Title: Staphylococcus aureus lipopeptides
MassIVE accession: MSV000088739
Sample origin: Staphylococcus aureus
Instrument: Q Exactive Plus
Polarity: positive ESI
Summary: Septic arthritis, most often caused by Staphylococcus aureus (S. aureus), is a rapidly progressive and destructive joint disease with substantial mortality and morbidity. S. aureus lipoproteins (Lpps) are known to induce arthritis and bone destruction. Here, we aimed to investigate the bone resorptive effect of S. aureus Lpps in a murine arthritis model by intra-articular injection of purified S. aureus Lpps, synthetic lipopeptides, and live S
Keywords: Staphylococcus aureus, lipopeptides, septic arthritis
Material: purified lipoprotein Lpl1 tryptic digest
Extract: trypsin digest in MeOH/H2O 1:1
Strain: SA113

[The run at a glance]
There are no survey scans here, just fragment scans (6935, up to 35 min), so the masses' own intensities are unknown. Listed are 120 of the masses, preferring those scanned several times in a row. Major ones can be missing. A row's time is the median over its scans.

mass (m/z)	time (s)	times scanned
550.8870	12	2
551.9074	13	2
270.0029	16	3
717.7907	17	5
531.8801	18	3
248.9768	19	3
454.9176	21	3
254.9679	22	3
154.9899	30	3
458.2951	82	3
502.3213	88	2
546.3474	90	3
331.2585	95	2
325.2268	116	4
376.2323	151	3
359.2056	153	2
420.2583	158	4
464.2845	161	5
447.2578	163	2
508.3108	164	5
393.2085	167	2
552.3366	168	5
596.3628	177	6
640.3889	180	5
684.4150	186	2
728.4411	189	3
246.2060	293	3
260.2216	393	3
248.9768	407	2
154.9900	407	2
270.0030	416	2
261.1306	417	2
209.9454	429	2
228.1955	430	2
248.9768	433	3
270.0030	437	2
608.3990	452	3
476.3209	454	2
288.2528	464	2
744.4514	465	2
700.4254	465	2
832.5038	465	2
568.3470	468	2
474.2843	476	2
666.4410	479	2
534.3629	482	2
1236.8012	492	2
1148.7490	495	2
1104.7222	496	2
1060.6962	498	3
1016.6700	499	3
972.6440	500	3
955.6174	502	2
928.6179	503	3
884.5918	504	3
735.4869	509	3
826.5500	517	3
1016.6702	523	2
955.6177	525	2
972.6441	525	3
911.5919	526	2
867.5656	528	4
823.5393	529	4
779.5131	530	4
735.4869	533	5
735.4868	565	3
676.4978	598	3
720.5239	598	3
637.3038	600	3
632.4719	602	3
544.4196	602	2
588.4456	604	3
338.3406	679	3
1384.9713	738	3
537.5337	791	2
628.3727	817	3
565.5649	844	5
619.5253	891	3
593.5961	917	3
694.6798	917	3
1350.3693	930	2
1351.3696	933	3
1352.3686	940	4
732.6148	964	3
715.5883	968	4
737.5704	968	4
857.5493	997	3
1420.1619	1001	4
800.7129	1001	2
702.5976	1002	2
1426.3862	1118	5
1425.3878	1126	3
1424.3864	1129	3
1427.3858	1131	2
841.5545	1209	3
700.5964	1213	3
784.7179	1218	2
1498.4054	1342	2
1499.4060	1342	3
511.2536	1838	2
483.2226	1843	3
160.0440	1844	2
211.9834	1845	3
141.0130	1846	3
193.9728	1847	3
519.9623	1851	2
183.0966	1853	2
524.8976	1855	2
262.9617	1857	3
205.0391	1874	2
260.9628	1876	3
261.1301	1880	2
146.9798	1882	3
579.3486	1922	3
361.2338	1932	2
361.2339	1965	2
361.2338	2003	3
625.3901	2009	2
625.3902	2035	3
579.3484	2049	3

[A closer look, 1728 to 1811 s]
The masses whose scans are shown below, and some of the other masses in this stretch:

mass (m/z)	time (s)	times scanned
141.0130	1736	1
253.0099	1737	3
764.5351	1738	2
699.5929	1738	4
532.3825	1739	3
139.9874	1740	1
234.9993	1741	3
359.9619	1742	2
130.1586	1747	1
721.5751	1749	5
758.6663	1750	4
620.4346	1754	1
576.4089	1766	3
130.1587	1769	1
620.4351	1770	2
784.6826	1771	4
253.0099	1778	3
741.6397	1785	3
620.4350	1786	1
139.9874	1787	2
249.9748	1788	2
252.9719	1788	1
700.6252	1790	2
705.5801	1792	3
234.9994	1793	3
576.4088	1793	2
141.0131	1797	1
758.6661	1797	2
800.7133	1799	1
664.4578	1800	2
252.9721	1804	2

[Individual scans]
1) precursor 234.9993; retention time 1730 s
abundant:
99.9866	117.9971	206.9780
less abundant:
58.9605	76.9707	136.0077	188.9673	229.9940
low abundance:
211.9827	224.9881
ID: Reads as inorganic or metal-containing ion. Confidence 0.80.

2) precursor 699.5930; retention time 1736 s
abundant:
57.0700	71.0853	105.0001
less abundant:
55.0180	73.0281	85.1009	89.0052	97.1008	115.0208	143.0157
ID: Tentative composition C42H83O5S+. A better scan would help confirm this. Confidence 0.71.
Possible structures for C42H82O5S [M+H]+ (probability): octadecyl 3-(3-octadecoxy-3-oxopropyl)sulfinylpropanoate, CCCCCCCCCCCCCCCCCCOC(=O)CCS(=O)CCC(=O)OCCCCCCCCCCCCCCCCCC (17%); something else (83%)
Annotated peaks: 55.0180 C3H3O+; 57.0700 C4H9+; 71.0853 C5H11+; 73.0281 C3H5O2+; 85.1009 C6H13+; 89.0052 C3H5OS+; 97.1008 C7H13+; 105.0001 C3H5O2S+; 115.0208 C5H7OS+; 143.0157 C6H7O2S+

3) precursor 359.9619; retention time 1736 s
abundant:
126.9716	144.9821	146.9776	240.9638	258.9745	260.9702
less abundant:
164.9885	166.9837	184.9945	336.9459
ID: Reads as inorganic or metal-containing ion. Confidence 0.80.

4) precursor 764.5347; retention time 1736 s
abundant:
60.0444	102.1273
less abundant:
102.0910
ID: By mass alone: 102.1273 C6H16N+, 102.0910 C5H12NO+, 60.0444 C2H6NO+. No confident formula. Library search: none.

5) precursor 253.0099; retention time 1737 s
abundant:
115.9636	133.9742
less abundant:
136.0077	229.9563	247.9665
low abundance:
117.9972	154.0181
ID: Reads as inorganic or metal-containing ion. Confidence 0.80.

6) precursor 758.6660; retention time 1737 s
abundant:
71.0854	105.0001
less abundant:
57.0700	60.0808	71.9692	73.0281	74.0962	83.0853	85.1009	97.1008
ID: By mass alone: 97.1008 C7H13+, 85.1009 C6H13+, 83.0853 C6H11+, 74.0962 C4H12N+, 73.0281 C3H5O2+, 71.0854 C5H11+, 60.0808 C3H10N+, 57.0700 C4H9+. Tentative formulas, best first: C45H92NO5S+ 0.16. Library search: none.

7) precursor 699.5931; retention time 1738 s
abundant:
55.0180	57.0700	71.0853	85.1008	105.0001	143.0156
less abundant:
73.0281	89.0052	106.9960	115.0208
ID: Tentative composition C42H83O5S+. A better scan would help confirm this. Confidence 0.71.
Possible structures for C42H82O5S [M+H]+ (probability): octadecyl 3-(3-octadecoxy-3-oxopropyl)sulfinylpropanoate, CCCCCCCCCCCCCCCCCCOC(=O)CCS(=O)CCC(=O)OCCCCCCCCCCCCCCCCCC (17%); something else (83%)
Annotated peaks: 55.0180 C3H3O+; 57.0700 C4H9+; 71.0853 C5H11+; 73.0281 C3H5O2+; 85.1008 C6H13+; 89.0052 C3H5OS+; 105.0001 C3H5O2S+; 115.0208 C5H7OS+; 143.0156 C6H7O2S+

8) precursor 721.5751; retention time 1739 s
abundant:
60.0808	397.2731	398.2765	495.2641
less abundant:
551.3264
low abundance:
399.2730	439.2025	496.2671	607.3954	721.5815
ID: Tentative composition C42H82NaO5S+. Another ion of the same compound would help confirm this. Much of the strong signal is not assigned to this ion.

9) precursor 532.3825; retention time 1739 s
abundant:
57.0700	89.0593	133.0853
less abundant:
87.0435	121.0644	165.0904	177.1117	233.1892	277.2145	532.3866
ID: Likely CC(C)(C)CC(C)(C)c1ccc(OCCOCCOCCOCCOCCOCCOCCO)cc1 (C28H50O8, [M+NH4]+). Confidence 0.78. Likely class: Benzene and substituted derivatives.
Possible structures for C28H50O8 [M+NH4]+ (probability): CC(C)(C)CC(C)(C)c1ccc(OCCOCCOCCOCCOCCOCCOCCO)cc1 (78%); something else (22%)
Annotated peaks: 57.0700 C4H9+ (piece *C(C)(C)C); 87.0435 C4H7O2+; 121.0644 C8H9O+; 165.0904 C10H13O2+; 233.1892 C16H25O+ (piece *CCOc1ccc(C(C)(C)CC(C)(C)C)cc1); 277.2145 C18H29O2+ (piece *CCOCCOc1ccc(C(C)(C)CC(C)(C)C)cc1); 532.3866 precursor

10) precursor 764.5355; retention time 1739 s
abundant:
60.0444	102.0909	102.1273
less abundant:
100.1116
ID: By mass alone: 102.1273 C6H16N+, 102.0909 C5H12NO+, 100.1116 C6H14N+, 60.0444 C2H6NO+. No confident formula. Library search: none.

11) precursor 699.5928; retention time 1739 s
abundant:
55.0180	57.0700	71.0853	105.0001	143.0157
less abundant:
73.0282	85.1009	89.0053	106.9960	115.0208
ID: Tentative composition C42H83O5S+. A better scan would help confirm this. Confidence 0.71.
Possible structures for C42H82O5S [M+H]+ (probability): octadecyl 3-(3-octadecoxy-3-oxopropyl)sulfinylpropanoate, CCCCCCCCCCCCCCCCCCOC(=O)CCS(=O)CCC(=O)OCCCCCCCCCCCCCCCCCC (17%); something else (83%)
Annotated peaks: 55.0180 C3H3O+; 57.0700 C4H9+; 71.0853 C5H11+; 73.0282 C3H5O2+; 85.1009 C6H13+; 89.0053 C3H5OS+; 105.0001 C3H5O2S+; 115.0208 C5H7OS+; 143.0157 C6H7O2S+

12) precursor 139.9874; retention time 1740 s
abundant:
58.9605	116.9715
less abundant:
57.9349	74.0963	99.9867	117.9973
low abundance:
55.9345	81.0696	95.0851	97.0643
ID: Reads as inorganic or metal-containing ion. Confidence 0.65.

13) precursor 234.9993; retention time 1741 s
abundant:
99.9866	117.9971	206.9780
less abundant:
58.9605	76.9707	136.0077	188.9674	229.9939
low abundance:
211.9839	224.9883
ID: Reads as inorganic or metal-containing ion. Confidence 0.80.

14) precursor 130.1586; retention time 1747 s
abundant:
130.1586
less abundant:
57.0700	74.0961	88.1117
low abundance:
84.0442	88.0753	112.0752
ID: Composition C8H20N+; not identified further. Confidence 1.00. Likely class: Organonitrogen compounds. Possibly formed in the source.
Annotated peaks: 57.0700 C4H9+; 74.0961 C4H12N+; 88.1117 C5H14N+; 130.1586 precursor

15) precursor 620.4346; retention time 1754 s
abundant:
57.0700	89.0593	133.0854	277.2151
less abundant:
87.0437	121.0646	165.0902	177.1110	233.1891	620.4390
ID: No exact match. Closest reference: Nonoxynol-9, CCCCCCCCCc1ccc(OCCOCCOCCOCCOCCOCCOCCOCCOCCO)cc1 ([M+NH4]+ 634.4525), shifted by -14.0157 (-CH2). Ion C32H62NO10+, neutral C32H58O10. Most simply one CH2 fewer (demethylated form or lower homolog), position undetermined. The formula is firmer than the structure.
Annotated peaks: 57.0700 C4H9+; 87.0437 C4H7O2+; 89.0593 C4H9O2+; 121.0646 C8H9O+; 133.0854 C6H13O3+; 165.0902 C10H13O2+; 177.1110 C8H17O4+; 233.1891 C16H25O+; 277.2151 C18H29O2+; 620.4390 precursor

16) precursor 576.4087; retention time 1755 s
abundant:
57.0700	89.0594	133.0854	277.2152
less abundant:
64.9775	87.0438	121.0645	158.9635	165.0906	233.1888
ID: Composition C30H58NO9+; not identified further. Confidence 0.99. Likely class: Benzene and substituted derivatives.
Annotated peaks: 57.0700 C4H9+; 87.0438 C4H7O2+; 89.0594 C4H9O2+; 121.0645 C8H9O+; 133.0854 C6H13O3+; 165.0906 C10H13O2+; 233.1888 C16H25O+; 277.2152 C18H29O2+

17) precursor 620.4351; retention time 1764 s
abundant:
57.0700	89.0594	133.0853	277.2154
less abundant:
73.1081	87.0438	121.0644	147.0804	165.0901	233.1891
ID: Level 3: related to the [M+NH4]+ ion of Nonoxynol-9, CCCCCCCCCc1ccc(OCCOCCOCCOCCOCCOCCOCCOCCOCCO)cc1, with -CH2 (-14.0157 Da). Ion C32H62NO10+, neutral C32H58O10. Suggests one CH2 fewer (demethylated form or lower homolog). The formula is firmer than the structure.
Annotated peaks: 57.0700 C4H9+; 87.0438 C4H7O2+; 89.0594 C4H9O2+; 121.0644 C8H9O+; 133.0853 C6H13O3+; 147.0804 C10H11O+; 165.0901 C10H13O2+; 233.1891 C16H25O+; 277.2154 C18H29O2+

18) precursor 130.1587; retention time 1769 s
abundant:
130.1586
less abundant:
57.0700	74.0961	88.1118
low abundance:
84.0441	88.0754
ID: Composition C8H20N+; not identified further. Confidence 1.00. Likely class: Organonitrogen compounds.
Annotated peaks: 57.0700 C4H9+; 74.0961 C4H12N+; 88.1118 C5H14N+; 130.1586 precursor

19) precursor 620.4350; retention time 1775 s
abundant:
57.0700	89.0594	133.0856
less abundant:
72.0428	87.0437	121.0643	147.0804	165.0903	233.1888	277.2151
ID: Composition C32H62NO10+; not identified further. Confidence 1.00.
Annotated peaks: 57.0700 C4H9+; 87.0437 C4H7O2+; 89.0594 C4H9O2+; 121.0643 C8H9O+; 133.0856 C6H13O3+; 147.0804 C10H11O+; 165.0903 C10H13O2+; 233.1888 C16H25O+; 277.2151 C18H29O2+

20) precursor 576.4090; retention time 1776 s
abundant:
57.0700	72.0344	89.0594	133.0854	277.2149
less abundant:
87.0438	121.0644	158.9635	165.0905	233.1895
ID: Composition C30H58NO9+; not identified further. Confidence 0.99. Likely class: Benzene and substituted derivatives.
Annotated peaks: 57.0700 C4H9+; 87.0438 C4H7O2+; 89.0594 C4H9O2+; 121.0644 C8H9O+; 133.0854 C6H13O3+; 165.0905 C10H13O2+; 233.1895 C16H25O+; 277.2149 C18H29O2+

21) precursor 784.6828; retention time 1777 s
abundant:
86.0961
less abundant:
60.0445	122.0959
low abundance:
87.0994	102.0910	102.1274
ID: By mass alone: 122.0959 C8H12N+, 102.1274 C6H16N+, 86.0961 C5H12N+, 60.0445 C2H6NO+. Possible markers: 86.0961 (leucine or isoleucine immonium). No confident formula. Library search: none.

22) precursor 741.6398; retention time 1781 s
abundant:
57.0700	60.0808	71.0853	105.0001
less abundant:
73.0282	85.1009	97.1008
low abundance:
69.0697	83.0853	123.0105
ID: By mass alone: 97.1008 C7H13+, 85.1009 C6H13+, 83.0853 C6H11+, 73.0282 C3H5O2+, 71.0853 C5H11+, 69.0697 C5H9+, 60.0808 C3H10N+, 57.0700 C4H9+. No confident formula. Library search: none.

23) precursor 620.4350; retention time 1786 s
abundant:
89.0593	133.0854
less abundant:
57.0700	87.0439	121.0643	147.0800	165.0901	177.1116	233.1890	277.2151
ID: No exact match. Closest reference: Nonoxynol-9, CCCCCCCCCc1ccc(OCCOCCOCCOCCOCCOCCOCCOCCOCCO)cc1 ([M+NH4]+ 634.4525), shifted by -14.0157 (-CH2). Likely C32H58O10, observed as [M+NH4]+. Most simply one CH2 fewer (demethylated form or lower homolog), position undetermined. The formula is firmer than the structure.
Annotated peaks: 57.0700 C4H9+; 87.0439 C4H7O2+; 89.0593 C4H9O2+; 121.0643 C8H9O+; 133.0854 C6H13O3+; 147.0800 C10H11O+; 165.0901 C10H13O2+; 177.1116 C8H17O4+; 233.1890 C16H25O+; 277.2151 C18H29O2+

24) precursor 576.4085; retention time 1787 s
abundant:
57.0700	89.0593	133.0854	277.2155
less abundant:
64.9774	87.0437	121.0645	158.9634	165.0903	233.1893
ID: Composition C30H58NO9+; not identified further. Confidence 1.00.
Annotated peaks: 57.0700 C4H9+; 87.0437 C4H7O2+; 89.0593 C4H9O2+; 121.0645 C8H9O+; 133.0854 C6H13O3+; 165.0903 C10H13O2+; 233.1893 C16H25O+; 277.2155 C18H29O2+

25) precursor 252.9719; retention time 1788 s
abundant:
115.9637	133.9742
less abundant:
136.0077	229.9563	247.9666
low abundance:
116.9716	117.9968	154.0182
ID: Reads as inorganic or metal-containing ion. Confidence 0.80.

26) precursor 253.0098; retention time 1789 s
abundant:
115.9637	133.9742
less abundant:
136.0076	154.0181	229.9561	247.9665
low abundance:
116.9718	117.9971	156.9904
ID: Reads as inorganic or metal-containing ion. Confidence 0.80.

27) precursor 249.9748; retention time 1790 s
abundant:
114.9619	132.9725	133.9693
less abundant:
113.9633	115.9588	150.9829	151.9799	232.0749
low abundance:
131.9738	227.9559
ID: Reads as inorganic or metal-containing ion. Confidence 0.80.

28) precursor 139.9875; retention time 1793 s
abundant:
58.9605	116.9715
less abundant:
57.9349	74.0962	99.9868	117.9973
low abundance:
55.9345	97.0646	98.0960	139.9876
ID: No confident formula. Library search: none.

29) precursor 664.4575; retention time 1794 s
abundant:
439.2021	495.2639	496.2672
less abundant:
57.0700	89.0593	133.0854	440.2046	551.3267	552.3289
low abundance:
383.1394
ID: Tentatively Tris(2,4-di-tert-butylphenyl)phosphate, CC(C)(C)c1ccc(OP(=O)(Oc2ccc(C(C)(C)C)cc2C(C)(C)C)Oc2ccc(C(C)(C)C)cc2C(C)(C)C)c(C(C)(C)C)c1 (C42H63O4P, [M+H]+). What was isolated is the M+1 isotope of that ion. Confidence 0.55.

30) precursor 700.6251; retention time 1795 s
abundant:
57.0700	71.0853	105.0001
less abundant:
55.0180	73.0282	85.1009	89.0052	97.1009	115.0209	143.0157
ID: Tentative composition C42H86NO4S+. Confidence 0.52.
Possible structures for C42H82O4S [M+NH4]+ (probability): octadecyl 3-(3-octadecoxy-3-oxopropyl)sulfanylpropanoate, CCCCCCCCCCCCCCCCCCOC(=O)CCSCCC(=O)OCCCCCCCCCCCCCCCCCC (22%); CC(C)CCCCCCCCCCCCCCCOC(=O)CCSCCC(=O)OCCCCCCCCCCCCCCCC(C)C (7%); CCCCCCCCC(CCCCCCCC)COC(=O)CCSCCC(=O)OCC(CCCCCCCC)CCCCCCCC (5%); CCCCCCCCCCC(CCCCCCCC)COC(=O)CCSCCC(=O)OCC(CCCCCC)CCCCCCCC (3%); something else (63%)
Annotated peaks: 55.0180 C3H3O+; 57.0700 C4H9+; 71.0853 C5H11+; 73.0282 C3H5O2+; 85.1009 C6H13+; 89.0052 C3H5OS+; 97.1009 C7H13+; 105.0001 C3H5O2S+; 115.0209 C5H7OS+; 143.0157 C6H7O2S+

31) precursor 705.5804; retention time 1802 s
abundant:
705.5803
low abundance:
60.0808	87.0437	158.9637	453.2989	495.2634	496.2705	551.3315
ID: By mass alone: 87.0437 C4H7O2+, 60.0808 C3H10N+. No confident formula. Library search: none.

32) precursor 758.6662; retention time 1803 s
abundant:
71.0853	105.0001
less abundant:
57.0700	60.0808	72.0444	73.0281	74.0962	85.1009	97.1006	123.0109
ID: By mass alone: 97.1006 C7H13+, 85.1009 C6H13+, 74.0962 C4H12N+, 73.0281 C3H5O2+, 72.0444 C3H6NO+, 71.0853 C5H11+, 60.0808 C3H10N+, 57.0700 C4H9+. Tentative formulas, best first: C45H92NO5S+ 0.21. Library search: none.

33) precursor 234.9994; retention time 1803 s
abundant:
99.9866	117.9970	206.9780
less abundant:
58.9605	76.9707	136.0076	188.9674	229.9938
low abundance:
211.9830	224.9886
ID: Reads as inorganic or metal-containing ion. Confidence 0.80.

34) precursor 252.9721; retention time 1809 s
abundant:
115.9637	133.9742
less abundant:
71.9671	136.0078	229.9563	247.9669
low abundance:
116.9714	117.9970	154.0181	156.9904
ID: Reads as inorganic or metal-containing ion. Confidence 0.80.

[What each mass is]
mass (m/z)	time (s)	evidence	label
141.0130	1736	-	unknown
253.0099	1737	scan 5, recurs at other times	probably an inorganic or metal-containing ion (perhaps background, or a peak's tail)
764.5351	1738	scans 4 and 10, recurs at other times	unknown (perhaps background, or a peak's tail)
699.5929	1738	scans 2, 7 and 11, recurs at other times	tentatively C42H83O5S+ (perhaps background, or a peak's tail)
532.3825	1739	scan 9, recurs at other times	likely CC(C)(C)CC(C)(C)c1ccc(OCCOCCOCCOCCOCCOCCOCCO)cc1, C28H50O8 [M+NH4]+, usually a lab contaminant (perhaps background, or a peak's tail)
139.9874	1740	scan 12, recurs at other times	probably an inorganic or metal-containing ion (perhaps background, or a peak's tail)
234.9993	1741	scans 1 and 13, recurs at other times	probably an inorganic or metal-containing ion (perhaps background, or a peak's tail)
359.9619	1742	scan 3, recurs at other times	probably an inorganic or metal-containing ion (perhaps background, or a peak's tail)
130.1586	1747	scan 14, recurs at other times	C8H20N+ (perhaps background, or a peak's tail)
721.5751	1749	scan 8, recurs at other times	tentatively C42H82NaO5S+ (the spectrum may be mixed) (perhaps background, or a peak's tail)
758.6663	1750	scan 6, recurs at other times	unknown (perhaps background, or a peak's tail)
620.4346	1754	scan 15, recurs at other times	probably C32H58O10 [M+NH4]+ (perhaps background, or a peak's tail)
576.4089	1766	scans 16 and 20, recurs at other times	C30H58NO9+ (perhaps background, or a peak's tail)
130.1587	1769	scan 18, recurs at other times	C8H20N+ (perhaps background, or a peak's tail)
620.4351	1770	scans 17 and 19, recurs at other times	probably C32H58O10 [M+NH4]+ (perhaps background, or a peak's tail)
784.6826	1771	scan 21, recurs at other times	unknown (perhaps background, or a peak's tail)
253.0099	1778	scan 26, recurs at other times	probably an inorganic or metal-containing ion (perhaps background, or a peak's tail)
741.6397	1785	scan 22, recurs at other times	unknown (perhaps background, or a peak's tail)
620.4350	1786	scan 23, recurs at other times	probably C32H58O10 [M+NH4]+ (perhaps background, or a peak's tail)
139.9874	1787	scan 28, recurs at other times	unknown (perhaps background, or a peak's tail)
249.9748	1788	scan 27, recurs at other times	probably an inorganic or metal-containing ion (perhaps background, or a peak's tail)
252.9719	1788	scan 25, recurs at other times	probably an inorganic or metal-containing ion (perhaps background, or a peak's tail)
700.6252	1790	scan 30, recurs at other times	tentatively C42H86NO4S+ (perhaps background, or a peak's tail)
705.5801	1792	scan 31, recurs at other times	unknown (perhaps background, or a peak's tail)
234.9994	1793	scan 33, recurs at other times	probably an inorganic or metal-containing ion (perhaps background, or a peak's tail)
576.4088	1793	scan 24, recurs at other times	C30H58NO9+ (perhaps background, or a peak's tail)
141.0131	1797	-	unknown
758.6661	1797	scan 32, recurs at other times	unknown (perhaps background, or a peak's tail)
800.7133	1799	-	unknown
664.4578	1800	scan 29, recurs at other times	perhaps an isotope peak of C42H64O4P+ (perhaps background, or a peak's tail)
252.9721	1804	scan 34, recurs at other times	probably an inorganic or metal-containing ion (perhaps background, or a peak's tail)